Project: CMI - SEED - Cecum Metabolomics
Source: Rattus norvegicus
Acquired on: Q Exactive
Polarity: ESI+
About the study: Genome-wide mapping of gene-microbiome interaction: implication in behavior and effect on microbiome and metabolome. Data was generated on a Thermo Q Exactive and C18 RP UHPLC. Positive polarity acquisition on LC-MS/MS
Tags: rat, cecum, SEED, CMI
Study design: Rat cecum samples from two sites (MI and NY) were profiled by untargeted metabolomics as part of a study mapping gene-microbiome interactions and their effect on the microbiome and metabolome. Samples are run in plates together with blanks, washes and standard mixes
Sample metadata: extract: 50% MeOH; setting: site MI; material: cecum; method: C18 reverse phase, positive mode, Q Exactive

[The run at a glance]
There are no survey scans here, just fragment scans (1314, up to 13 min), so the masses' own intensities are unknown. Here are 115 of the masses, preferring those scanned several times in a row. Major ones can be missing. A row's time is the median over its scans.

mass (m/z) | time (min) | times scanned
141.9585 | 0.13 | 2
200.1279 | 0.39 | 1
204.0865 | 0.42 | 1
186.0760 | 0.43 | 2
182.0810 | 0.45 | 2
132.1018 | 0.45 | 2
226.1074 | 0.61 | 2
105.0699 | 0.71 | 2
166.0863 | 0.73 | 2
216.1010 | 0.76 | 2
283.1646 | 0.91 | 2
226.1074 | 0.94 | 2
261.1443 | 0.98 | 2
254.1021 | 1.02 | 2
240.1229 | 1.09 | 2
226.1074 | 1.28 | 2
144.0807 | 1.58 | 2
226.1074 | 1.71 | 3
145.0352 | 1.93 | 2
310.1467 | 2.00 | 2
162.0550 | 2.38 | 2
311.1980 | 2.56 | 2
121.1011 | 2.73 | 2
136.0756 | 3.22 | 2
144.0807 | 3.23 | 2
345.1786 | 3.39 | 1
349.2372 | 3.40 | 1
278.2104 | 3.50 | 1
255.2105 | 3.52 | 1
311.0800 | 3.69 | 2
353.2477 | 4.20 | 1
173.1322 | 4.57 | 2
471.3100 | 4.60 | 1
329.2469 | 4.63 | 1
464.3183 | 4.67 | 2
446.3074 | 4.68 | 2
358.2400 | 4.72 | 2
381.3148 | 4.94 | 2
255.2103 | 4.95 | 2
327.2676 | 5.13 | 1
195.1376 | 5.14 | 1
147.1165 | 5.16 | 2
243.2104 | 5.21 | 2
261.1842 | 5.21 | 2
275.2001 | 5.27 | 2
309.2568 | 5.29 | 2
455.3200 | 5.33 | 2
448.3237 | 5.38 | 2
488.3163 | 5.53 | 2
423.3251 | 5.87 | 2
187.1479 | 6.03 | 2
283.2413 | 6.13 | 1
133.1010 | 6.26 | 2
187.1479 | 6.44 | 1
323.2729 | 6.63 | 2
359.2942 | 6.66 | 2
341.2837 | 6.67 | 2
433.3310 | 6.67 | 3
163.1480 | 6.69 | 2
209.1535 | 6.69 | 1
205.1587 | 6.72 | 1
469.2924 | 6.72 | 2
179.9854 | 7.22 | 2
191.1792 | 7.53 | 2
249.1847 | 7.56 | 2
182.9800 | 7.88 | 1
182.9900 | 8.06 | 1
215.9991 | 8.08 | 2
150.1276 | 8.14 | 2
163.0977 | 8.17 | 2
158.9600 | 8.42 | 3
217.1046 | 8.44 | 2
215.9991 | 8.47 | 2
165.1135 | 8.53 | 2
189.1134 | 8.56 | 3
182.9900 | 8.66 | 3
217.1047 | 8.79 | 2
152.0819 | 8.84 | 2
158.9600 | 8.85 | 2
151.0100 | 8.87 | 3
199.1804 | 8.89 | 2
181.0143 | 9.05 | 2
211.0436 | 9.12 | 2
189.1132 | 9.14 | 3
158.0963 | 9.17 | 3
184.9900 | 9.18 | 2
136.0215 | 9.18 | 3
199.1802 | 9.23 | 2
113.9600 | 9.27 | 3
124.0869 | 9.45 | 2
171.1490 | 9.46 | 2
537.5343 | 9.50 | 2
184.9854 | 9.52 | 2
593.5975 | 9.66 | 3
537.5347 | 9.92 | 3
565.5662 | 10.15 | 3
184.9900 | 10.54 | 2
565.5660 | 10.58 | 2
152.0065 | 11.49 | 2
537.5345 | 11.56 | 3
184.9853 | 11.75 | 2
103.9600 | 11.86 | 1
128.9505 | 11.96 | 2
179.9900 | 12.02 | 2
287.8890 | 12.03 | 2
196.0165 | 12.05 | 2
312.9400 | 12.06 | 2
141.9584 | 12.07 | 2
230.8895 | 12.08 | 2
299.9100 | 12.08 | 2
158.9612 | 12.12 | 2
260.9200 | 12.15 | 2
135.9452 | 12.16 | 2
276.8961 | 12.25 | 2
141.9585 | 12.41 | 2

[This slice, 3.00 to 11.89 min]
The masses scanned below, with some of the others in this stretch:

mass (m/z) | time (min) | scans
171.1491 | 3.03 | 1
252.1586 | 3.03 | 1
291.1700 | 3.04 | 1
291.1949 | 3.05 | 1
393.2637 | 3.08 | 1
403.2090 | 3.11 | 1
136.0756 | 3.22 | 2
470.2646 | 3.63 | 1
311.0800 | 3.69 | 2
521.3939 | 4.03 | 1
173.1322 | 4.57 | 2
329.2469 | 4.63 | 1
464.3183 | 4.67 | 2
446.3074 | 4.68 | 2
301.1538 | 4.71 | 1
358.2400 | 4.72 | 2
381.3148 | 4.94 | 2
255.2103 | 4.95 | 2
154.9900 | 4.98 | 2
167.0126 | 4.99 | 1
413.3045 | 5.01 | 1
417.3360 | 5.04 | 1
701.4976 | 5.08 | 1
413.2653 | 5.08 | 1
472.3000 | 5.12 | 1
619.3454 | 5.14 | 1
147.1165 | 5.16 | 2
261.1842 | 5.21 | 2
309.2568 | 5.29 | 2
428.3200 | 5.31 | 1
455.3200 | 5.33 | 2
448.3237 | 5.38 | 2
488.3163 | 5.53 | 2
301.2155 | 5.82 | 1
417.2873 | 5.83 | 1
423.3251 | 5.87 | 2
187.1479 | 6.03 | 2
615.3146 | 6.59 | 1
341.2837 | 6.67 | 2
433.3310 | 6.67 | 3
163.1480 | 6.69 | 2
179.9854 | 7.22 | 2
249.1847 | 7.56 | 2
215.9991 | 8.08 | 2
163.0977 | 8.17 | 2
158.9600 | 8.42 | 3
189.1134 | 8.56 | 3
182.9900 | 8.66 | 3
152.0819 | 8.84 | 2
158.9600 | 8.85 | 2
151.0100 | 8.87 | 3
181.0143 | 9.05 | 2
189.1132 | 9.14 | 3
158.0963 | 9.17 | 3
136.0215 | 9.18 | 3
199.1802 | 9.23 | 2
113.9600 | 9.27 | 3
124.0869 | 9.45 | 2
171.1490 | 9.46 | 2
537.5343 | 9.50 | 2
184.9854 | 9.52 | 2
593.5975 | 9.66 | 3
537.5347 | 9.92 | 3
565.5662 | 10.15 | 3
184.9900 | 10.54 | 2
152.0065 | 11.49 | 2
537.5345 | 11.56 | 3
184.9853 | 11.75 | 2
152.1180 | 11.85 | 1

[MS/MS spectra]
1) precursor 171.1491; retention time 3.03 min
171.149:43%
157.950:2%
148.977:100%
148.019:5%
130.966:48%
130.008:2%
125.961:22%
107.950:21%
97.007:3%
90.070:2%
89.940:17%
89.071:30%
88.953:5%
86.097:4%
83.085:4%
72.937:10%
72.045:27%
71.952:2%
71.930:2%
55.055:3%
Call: Ion formula probably C9H19N2O+. Much of the strong signal is not assigned to this ion.

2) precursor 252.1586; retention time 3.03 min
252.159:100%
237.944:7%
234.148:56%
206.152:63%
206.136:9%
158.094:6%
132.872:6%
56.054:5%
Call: The ion is C14H22NO3+. This scan alone may not settle the call.

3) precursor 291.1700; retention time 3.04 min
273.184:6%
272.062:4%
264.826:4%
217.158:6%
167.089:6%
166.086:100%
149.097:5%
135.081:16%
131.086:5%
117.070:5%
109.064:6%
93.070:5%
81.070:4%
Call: Ion formula probably C16H23N2O3+. This scan alone may not settle the call.
Annotated peaks:
  93.070: C7H9+
  109.064: C7H9O+
  117.070: C9H9+
  131.086: C10H11+
  135.081: C9H11O+
  149.097: C10H13O+
  166.086: C9H12NO2+
  217.158: C15H21O+ loss of CH2N2O2

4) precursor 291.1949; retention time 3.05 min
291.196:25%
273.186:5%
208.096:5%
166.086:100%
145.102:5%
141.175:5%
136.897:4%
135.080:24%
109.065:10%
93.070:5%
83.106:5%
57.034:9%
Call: Ion formula probably C18H27O3+. Much of the strong signal is not assigned to this ion.

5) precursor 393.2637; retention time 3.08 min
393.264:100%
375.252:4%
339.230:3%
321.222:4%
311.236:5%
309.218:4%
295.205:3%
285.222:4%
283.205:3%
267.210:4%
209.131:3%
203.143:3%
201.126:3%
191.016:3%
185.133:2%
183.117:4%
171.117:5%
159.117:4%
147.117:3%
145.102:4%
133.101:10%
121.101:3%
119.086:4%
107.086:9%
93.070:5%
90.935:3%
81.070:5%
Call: Ion formula probably C23H37O5+.
Annotated peaks:
  81.070: C6H9+
  93.070: C7H9+
  107.086: C8H11+
  119.086: C9H11+
  121.101: C9H13+
  133.101: C10H13+
  145.102: C11H13+
  147.117: C11H15+
  159.117: C12H15+
  171.117: C13H15+
  183.117: C14H15+
  203.143: C14H19O+
  267.210: C20H27+
  283.205: C20H27O+
  285.222: C20H29O+
  295.205: C21H27O+
  311.236: C22H31O+
  321.222: C23H29O+
  375.252: C23H35O4+ loss of H2O
  393.264: precursor
Chance of each structure for C23H36O5 [M+H]+:
  6% CC1=C2C(O)C(=O)C3(C)C(C)CC4OCC4(C)C3C(C)C(O)(CC1O)C2(C)C
  6% CC1=C2C(O)C(=O)C3(C)C(O)CC4OCC4(C)C3C(C)C(O)(CC1C)C2(C)C
  3% CC1=C2C(C)C(=O)C3(C)C(C)CC4OCC4(O)C3C(O)C(O)(CC1C)C2(C)C
  3% CC1=C2C(C)C(=O)C3(C)C(O)CC4OCC4(C)C3C(C)C(O)(CC1O)C2(C)C
  82% other

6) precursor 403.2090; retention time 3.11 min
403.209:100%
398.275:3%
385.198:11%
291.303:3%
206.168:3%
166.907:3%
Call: The ion is C21H32NaO6+.

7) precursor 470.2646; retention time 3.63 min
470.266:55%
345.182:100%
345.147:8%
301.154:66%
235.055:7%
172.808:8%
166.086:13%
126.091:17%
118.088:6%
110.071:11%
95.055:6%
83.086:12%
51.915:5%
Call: Ranked ion formulas (unconfirmed): C26H36N3O5+, score 0.50. Top candidate: [M+H]+ of C26H35N3O5. If C26H36N3O5+: peaks explained: 345.182 C19H25N2O4+, 301.154 C17H21N2O3+, 166.086 C9H12NO2+, 126.091 C7H12NO+, 110.071 C5H8N3+, 83.086 C6H11+.

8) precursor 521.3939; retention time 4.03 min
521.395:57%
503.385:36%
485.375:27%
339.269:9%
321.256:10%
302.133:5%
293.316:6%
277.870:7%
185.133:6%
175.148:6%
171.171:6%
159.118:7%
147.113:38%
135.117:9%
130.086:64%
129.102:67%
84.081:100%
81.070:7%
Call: Likely formula C30H52N2O5 ([M+H]+, ion C30H53N2O5+).
Annotated peaks:
  81.070: C6H9+
  84.081: C5H10N+
  129.102: C6H13N2O+
  130.086: C6H12NO2+
  135.117: C10H15+
  147.113: C6H15N2O2+
  159.118: C12H15+
  175.148: C13H19+
  485.375: C30H49N2O3+ loss of 2 H2O
  503.385: C30H51N2O4+ loss of H2O
  521.395: precursor
Chance of each structure for C30H52N2O5 [M+H]+:
  5% Lys-CDCA, CC(CCC(=O)NC(CCCCN)C(=O)O)C1CCC2C3C(O)CC4CC(O)CCC4(C)C3CCC12C
  4% CC(CCC(=O)NCCCCC(N)C(=O)O)C1CCC2C3C(O)CC4CC(O)CCC4(C)C3CCC12C (in silico)
  4% CC(CCC(=O)NCCCCC(N)C(=O)O)C1CCC2C3CCC4CC(O)CCC4(C)C3CC(O)C12C
  4% CC(CCC(=O)NCCCCC(N)C(=O)O)C1CCC2C3CC(O)C4CC(O)CCC4(C)C3CCC12C (in silico)
  83% other

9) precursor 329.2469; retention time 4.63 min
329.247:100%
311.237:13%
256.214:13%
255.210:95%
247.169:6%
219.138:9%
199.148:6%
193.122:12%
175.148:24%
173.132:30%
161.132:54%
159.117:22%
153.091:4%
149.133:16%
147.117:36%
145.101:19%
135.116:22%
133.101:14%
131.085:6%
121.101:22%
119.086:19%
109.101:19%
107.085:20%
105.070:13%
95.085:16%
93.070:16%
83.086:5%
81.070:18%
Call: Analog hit: Androsterone | CC12CCC3C(CCC4CC(O)CCC43C)C1CCC2=O | [M+H-H2O]+ | delta +56.0262 | +C3H4O. That gives C22H33O2+. The link is tentative.
Annotated peaks:
  81.070: C6H9+
  83.086: C6H11+
  93.070: C7H9+
  95.085: C7H11+
  105.070: C8H9+
  107.085: C8H11+
  109.101: C8H13+
  119.086: C9H11+
  121.101: C9H13+
  131.085: C10H11+
  133.101: C10H13+
  135.116: C10H15+
  145.101: C11H13+
  147.117: C11H15+
  149.133: C11H17+
  153.091: C9H13O2+
  159.117: C12H15+
  161.132: C12H17+
  173.132: C13H17+
  175.148: C13H19+
  193.122: C12H17O2+
  199.148: C15H19+
  219.138: C14H19O2+
  255.210: C19H27+ loss of C3H6O2
  311.237: C22H31O+ loss of H2O
  329.247: precursor

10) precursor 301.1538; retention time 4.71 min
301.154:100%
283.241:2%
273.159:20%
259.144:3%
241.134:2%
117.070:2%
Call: Likely formula C17H20N2O3 ([M+H]+, ion C17H21N2O3+).
Annotated peaks:
  117.070: C9H9+
  241.134: C15H17N2O+ loss of C2H4O2
  259.144: C15H19N2O2+ loss of C2H2O
  273.159: C16H21N2O2+ loss of CO
  301.154: precursor

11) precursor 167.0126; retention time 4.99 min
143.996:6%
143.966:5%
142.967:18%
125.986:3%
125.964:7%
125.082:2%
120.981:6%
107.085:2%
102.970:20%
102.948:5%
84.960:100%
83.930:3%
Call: Likely inorganic or metal-containing ion.

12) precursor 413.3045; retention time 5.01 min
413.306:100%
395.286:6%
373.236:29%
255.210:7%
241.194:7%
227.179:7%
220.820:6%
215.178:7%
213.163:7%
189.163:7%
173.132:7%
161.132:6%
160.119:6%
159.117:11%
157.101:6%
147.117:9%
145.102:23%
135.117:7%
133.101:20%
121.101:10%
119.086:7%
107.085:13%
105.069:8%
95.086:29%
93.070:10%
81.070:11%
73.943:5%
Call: The ion is C27H41O3+.
Annotated peaks:
  81.070: C6H9+
  93.070: C7H9+
  95.086: C7H11+
  105.069: C8H9+
  107.085: C8H11+
  119.086: C9H11+
  121.101: C9H13+
  133.101: C10H13+
  135.117: C10H15+
  145.102: C11H13+
  147.117: C11H15+
  157.101: C12H13+
  159.117: C12H15+
  161.132: C12H17+
  173.132: C13H17+
  189.163: C14H21+
  213.163: C16H21+
  227.179: C17H23+
  255.210: C19H27+
  413.306: precursor

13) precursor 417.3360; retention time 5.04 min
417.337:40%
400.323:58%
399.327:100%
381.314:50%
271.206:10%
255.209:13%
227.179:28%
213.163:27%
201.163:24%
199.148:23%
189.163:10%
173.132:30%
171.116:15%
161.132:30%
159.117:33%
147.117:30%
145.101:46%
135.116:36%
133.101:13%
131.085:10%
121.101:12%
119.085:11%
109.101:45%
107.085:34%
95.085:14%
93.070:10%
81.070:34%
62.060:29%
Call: Likely formula C27H48O5 ([M+H-2H2O]+, ion C27H45O3+).
Annotated peaks:
  81.070: C6H9+
  93.070: C7H9+
  95.085: C7H11+
  107.085: C8H11+
  109.101: C8H13+
  119.085: C9H11+
  121.101: C9H13+
  131.085: C10H11+
  133.101: C10H13+
  135.116: C10H15+
  145.101: C11H13+
  147.117: C11H15+
  159.117: C12H15+
  161.132: C12H17+
  171.116: C13H15+
  173.132: C13H17+
  189.163: C14H21+
  199.148: C15H19+
  201.163: C15H21+
  213.163: C16H21+
  227.179: C17H23+
  271.206: C19H27O+
  381.314: C27H41O+ loss of 2 H2O
  399.327: C27H43O2+ loss of H2O
  417.337: precursor
Chance of each structure for C27H48O5 [M+H-2H2O]+:
  6% CC(CO)CC(O)CC(C)C1CCC2C3C(O)CC4CC(O)CCC4(C)C3CC(O)C12C
  5% Latimerol, CC(CCCC(CO)CO)C1CCC2C3C(O)CC4CC(O)CCC4(C)C3CC(O)C12C
  4% 5beta-Bufol, CC(CCCC(C)(O)CO)C1CCC2C3C(O)CC4CC(O)CCC4(C)C3CC(O)C12C
  85% other

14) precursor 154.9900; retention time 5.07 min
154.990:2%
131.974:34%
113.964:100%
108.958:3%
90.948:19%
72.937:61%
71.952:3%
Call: Likely inorganic or metal-containing ion.

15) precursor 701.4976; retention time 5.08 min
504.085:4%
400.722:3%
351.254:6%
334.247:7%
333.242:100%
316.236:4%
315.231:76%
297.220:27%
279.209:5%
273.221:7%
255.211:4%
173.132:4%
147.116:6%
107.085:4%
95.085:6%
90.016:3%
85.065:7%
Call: Ion formula probably C42H69O8+. Class: Steroids and steroid derivatives.
Annotated peaks:
  85.065: C5H9O+
  95.085: C7H11+
  147.116: C11H15+
  273.221: C19H29O+
  279.209: C21H27+
  297.220: C21H29O+
  315.231: C21H31O2+
  333.242: C21H33O3+
  351.254: C21H35O4+

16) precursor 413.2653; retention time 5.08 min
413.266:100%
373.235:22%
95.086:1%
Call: Ion formula probably C24H38NaO4+.
Annotated peaks:
  95.086: C7H11+
  373.235: C21H34NaO4+ loss of C3H4
  413.266: precursor

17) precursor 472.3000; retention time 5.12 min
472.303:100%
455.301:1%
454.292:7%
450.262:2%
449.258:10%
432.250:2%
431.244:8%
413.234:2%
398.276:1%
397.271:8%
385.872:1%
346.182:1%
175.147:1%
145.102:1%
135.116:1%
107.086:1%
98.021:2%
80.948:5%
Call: Small ions: 145.102 C11H13+, 135.116 C10H15+, 107.086 C8H11+.

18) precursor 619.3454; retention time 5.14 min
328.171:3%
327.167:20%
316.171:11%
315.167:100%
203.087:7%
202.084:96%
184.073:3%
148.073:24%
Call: Likely Stercobilinogen, CCC1C(=O)NC(Cc2[nH]c(Cc3[nH]c(CC4NC(=O)C(C)C4CC)c(C)c3CCC(=O)O)c(CCC(=O)O)c2C)C1C (C33H48N4O6, [M+Na]+).
Annotated peaks:
  148.073: C7H11NNaO+
  202.084: C10H13NNaO2+
Chance of each structure for C33H48N4O6 [M+Na]+:
  77% Stercobilinogen, CCC1C(=O)NC(Cc2[nH]c(Cc3[nH]c(CC4NC(=O)C(C)C4CC)c(C)c3CCC(=O)O)c(CCC(=O)O)c2C)C1C
  23% other

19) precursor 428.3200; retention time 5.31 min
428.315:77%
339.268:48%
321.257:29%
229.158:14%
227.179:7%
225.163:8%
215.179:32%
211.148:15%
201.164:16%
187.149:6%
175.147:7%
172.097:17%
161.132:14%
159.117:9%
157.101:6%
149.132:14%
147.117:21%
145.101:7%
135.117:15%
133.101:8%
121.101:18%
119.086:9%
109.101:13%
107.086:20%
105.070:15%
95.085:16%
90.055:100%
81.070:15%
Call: Ranked ion formulas (unconfirmed): C24H46NO3S+, score 0.11. Small ions: 172.097 C8H14NO3+, 161.132 C12H17+, 159.117 C12H15+, 157.101 C12H13+, 149.132 C11H17+, 147.117 C11H15+, 145.101 C11H13+, 135.117 C10H15+, 133.101 C10H13+, 121.101 C9H13+, 119.086 C9H11+, 109.101 C8H13+, 107.086 C8H11+, 105.070 C8H9+, 95.085 C7H11+, 90.055 C3H8NO2+, 81.070 C6H9+.

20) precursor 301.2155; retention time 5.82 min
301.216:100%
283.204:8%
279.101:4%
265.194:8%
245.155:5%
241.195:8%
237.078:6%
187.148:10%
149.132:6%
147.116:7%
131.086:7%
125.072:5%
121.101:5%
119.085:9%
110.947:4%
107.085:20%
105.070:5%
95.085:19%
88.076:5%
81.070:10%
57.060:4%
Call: The ion is C20H29O2+.
Annotated peaks:
  81.070: C6H9+
  95.085: C7H11+
  105.070: C8H9+
  107.085: C8H11+
  119.085: C9H11+
  121.101: C9H13+
  131.086: C10H11+
  147.116: C11H15+
  149.132: C11H17+
  187.148: C14H19+
  241.195: C18H25+ loss of C2H4O2
  265.194: C20H25+ loss of 2 H2O
  301.216: precursor

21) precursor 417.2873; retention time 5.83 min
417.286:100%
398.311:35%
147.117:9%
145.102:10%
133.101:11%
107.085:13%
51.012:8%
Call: Small ions: 147.117 C11H15+, 133.101 C10H13+, 107.085 C8H11+.

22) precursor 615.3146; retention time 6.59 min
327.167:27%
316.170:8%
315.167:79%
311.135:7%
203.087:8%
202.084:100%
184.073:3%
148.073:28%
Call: Likely formula C33H44N4O6 ([M+Na]+, ion C33H44N4NaO6+). Class: Tetrapyrroles and derivatives.
Annotated peaks:
  148.073: C7H11NNaO+
  202.084: C10H13NNaO2+
Chance of each structure for C33H44N4O6 [M+Na]+:
  14% C=CC1=C(C)C(Cc2[nH]c(CC3=C(CCC(=O)O)C(C)C(=CC4NC(=O)C(C)C4CC)N3)c(CCC(=O)O)c2C)NC1=O
  86% other

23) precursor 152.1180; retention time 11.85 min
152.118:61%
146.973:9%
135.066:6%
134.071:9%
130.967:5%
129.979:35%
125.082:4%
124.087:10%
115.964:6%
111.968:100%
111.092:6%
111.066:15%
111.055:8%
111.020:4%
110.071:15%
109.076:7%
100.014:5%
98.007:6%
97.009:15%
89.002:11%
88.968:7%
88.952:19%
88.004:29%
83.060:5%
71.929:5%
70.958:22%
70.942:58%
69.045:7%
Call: Ion formula probably C8H14N3+. Much of the strong signal is not assigned to this ion.

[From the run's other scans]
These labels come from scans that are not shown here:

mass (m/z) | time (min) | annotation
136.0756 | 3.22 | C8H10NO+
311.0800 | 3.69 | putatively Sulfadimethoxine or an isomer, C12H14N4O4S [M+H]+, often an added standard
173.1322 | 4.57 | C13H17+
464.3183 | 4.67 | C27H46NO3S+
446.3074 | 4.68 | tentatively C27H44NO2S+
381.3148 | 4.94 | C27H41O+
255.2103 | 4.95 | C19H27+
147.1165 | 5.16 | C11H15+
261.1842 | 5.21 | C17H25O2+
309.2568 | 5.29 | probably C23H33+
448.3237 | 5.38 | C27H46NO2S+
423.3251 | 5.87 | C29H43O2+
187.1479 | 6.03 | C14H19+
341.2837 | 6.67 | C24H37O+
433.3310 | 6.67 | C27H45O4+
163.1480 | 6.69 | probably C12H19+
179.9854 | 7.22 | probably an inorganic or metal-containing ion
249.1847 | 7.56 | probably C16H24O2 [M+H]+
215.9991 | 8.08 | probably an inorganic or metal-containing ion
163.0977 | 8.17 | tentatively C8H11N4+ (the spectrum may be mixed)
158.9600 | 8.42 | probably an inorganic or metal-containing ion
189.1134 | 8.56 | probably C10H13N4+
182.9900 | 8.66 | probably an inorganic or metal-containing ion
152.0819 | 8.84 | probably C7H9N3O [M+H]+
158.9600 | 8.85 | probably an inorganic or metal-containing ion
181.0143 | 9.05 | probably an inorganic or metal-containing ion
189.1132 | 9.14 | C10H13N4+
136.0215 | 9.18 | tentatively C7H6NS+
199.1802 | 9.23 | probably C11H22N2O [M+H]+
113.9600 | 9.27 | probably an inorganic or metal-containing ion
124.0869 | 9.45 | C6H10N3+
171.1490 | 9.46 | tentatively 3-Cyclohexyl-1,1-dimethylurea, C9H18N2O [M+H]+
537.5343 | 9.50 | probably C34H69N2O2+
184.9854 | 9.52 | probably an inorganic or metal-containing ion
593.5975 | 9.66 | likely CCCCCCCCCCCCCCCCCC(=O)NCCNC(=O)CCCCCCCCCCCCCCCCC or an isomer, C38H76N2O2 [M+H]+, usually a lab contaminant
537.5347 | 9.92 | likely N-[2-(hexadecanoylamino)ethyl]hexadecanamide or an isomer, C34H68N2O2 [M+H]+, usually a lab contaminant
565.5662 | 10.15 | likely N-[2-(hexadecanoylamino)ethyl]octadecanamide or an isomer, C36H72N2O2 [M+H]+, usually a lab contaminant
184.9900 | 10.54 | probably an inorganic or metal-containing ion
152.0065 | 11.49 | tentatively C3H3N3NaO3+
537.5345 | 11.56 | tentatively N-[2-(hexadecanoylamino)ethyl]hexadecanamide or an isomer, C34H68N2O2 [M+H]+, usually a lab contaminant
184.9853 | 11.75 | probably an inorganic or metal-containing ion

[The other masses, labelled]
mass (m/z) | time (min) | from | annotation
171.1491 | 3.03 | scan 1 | tentatively C9H19N2O+ (the spectrum may be mixed)
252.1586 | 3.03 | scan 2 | probably C14H22NO3+
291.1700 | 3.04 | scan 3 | tentatively C16H23N2O3+
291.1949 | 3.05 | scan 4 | tentatively C18H27O3+ (the spectrum may be mixed)
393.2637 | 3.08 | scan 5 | tentatively C23H37O5+
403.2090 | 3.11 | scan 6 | probably C21H32NaO6+
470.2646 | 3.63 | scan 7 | unknown
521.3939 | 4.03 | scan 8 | probably C30H52N2O5 [M+H]+
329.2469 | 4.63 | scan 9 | C22H33O2+
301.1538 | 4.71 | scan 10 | probably C17H20N2O3 [M+H]+
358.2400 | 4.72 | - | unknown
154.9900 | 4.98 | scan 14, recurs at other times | probably an inorganic or metal-containing ion (perhaps background, or a peak's tail)
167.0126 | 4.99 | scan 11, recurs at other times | probably an inorganic or metal-containing ion (perhaps background, or a peak's tail)
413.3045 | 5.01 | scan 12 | C27H41O3+
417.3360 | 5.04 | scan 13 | probably C27H48O5 [M+H-2H2O]+
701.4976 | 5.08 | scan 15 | tentatively C42H69O8+
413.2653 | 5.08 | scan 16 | tentatively C24H38NaO4+
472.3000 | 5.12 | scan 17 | unknown
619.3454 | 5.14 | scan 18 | likely Stercobilinogen, C33H48N4O6 [M+Na]+
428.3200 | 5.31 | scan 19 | unknown
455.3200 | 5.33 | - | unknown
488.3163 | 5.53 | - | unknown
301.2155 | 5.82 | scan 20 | C20H29O2+
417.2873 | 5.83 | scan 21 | unknown
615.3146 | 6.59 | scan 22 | probably C33H44N4O6 [M+Na]+
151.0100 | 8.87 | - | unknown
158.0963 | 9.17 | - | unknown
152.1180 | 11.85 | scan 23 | tentatively C8H14N3+ (the spectrum may be mixed)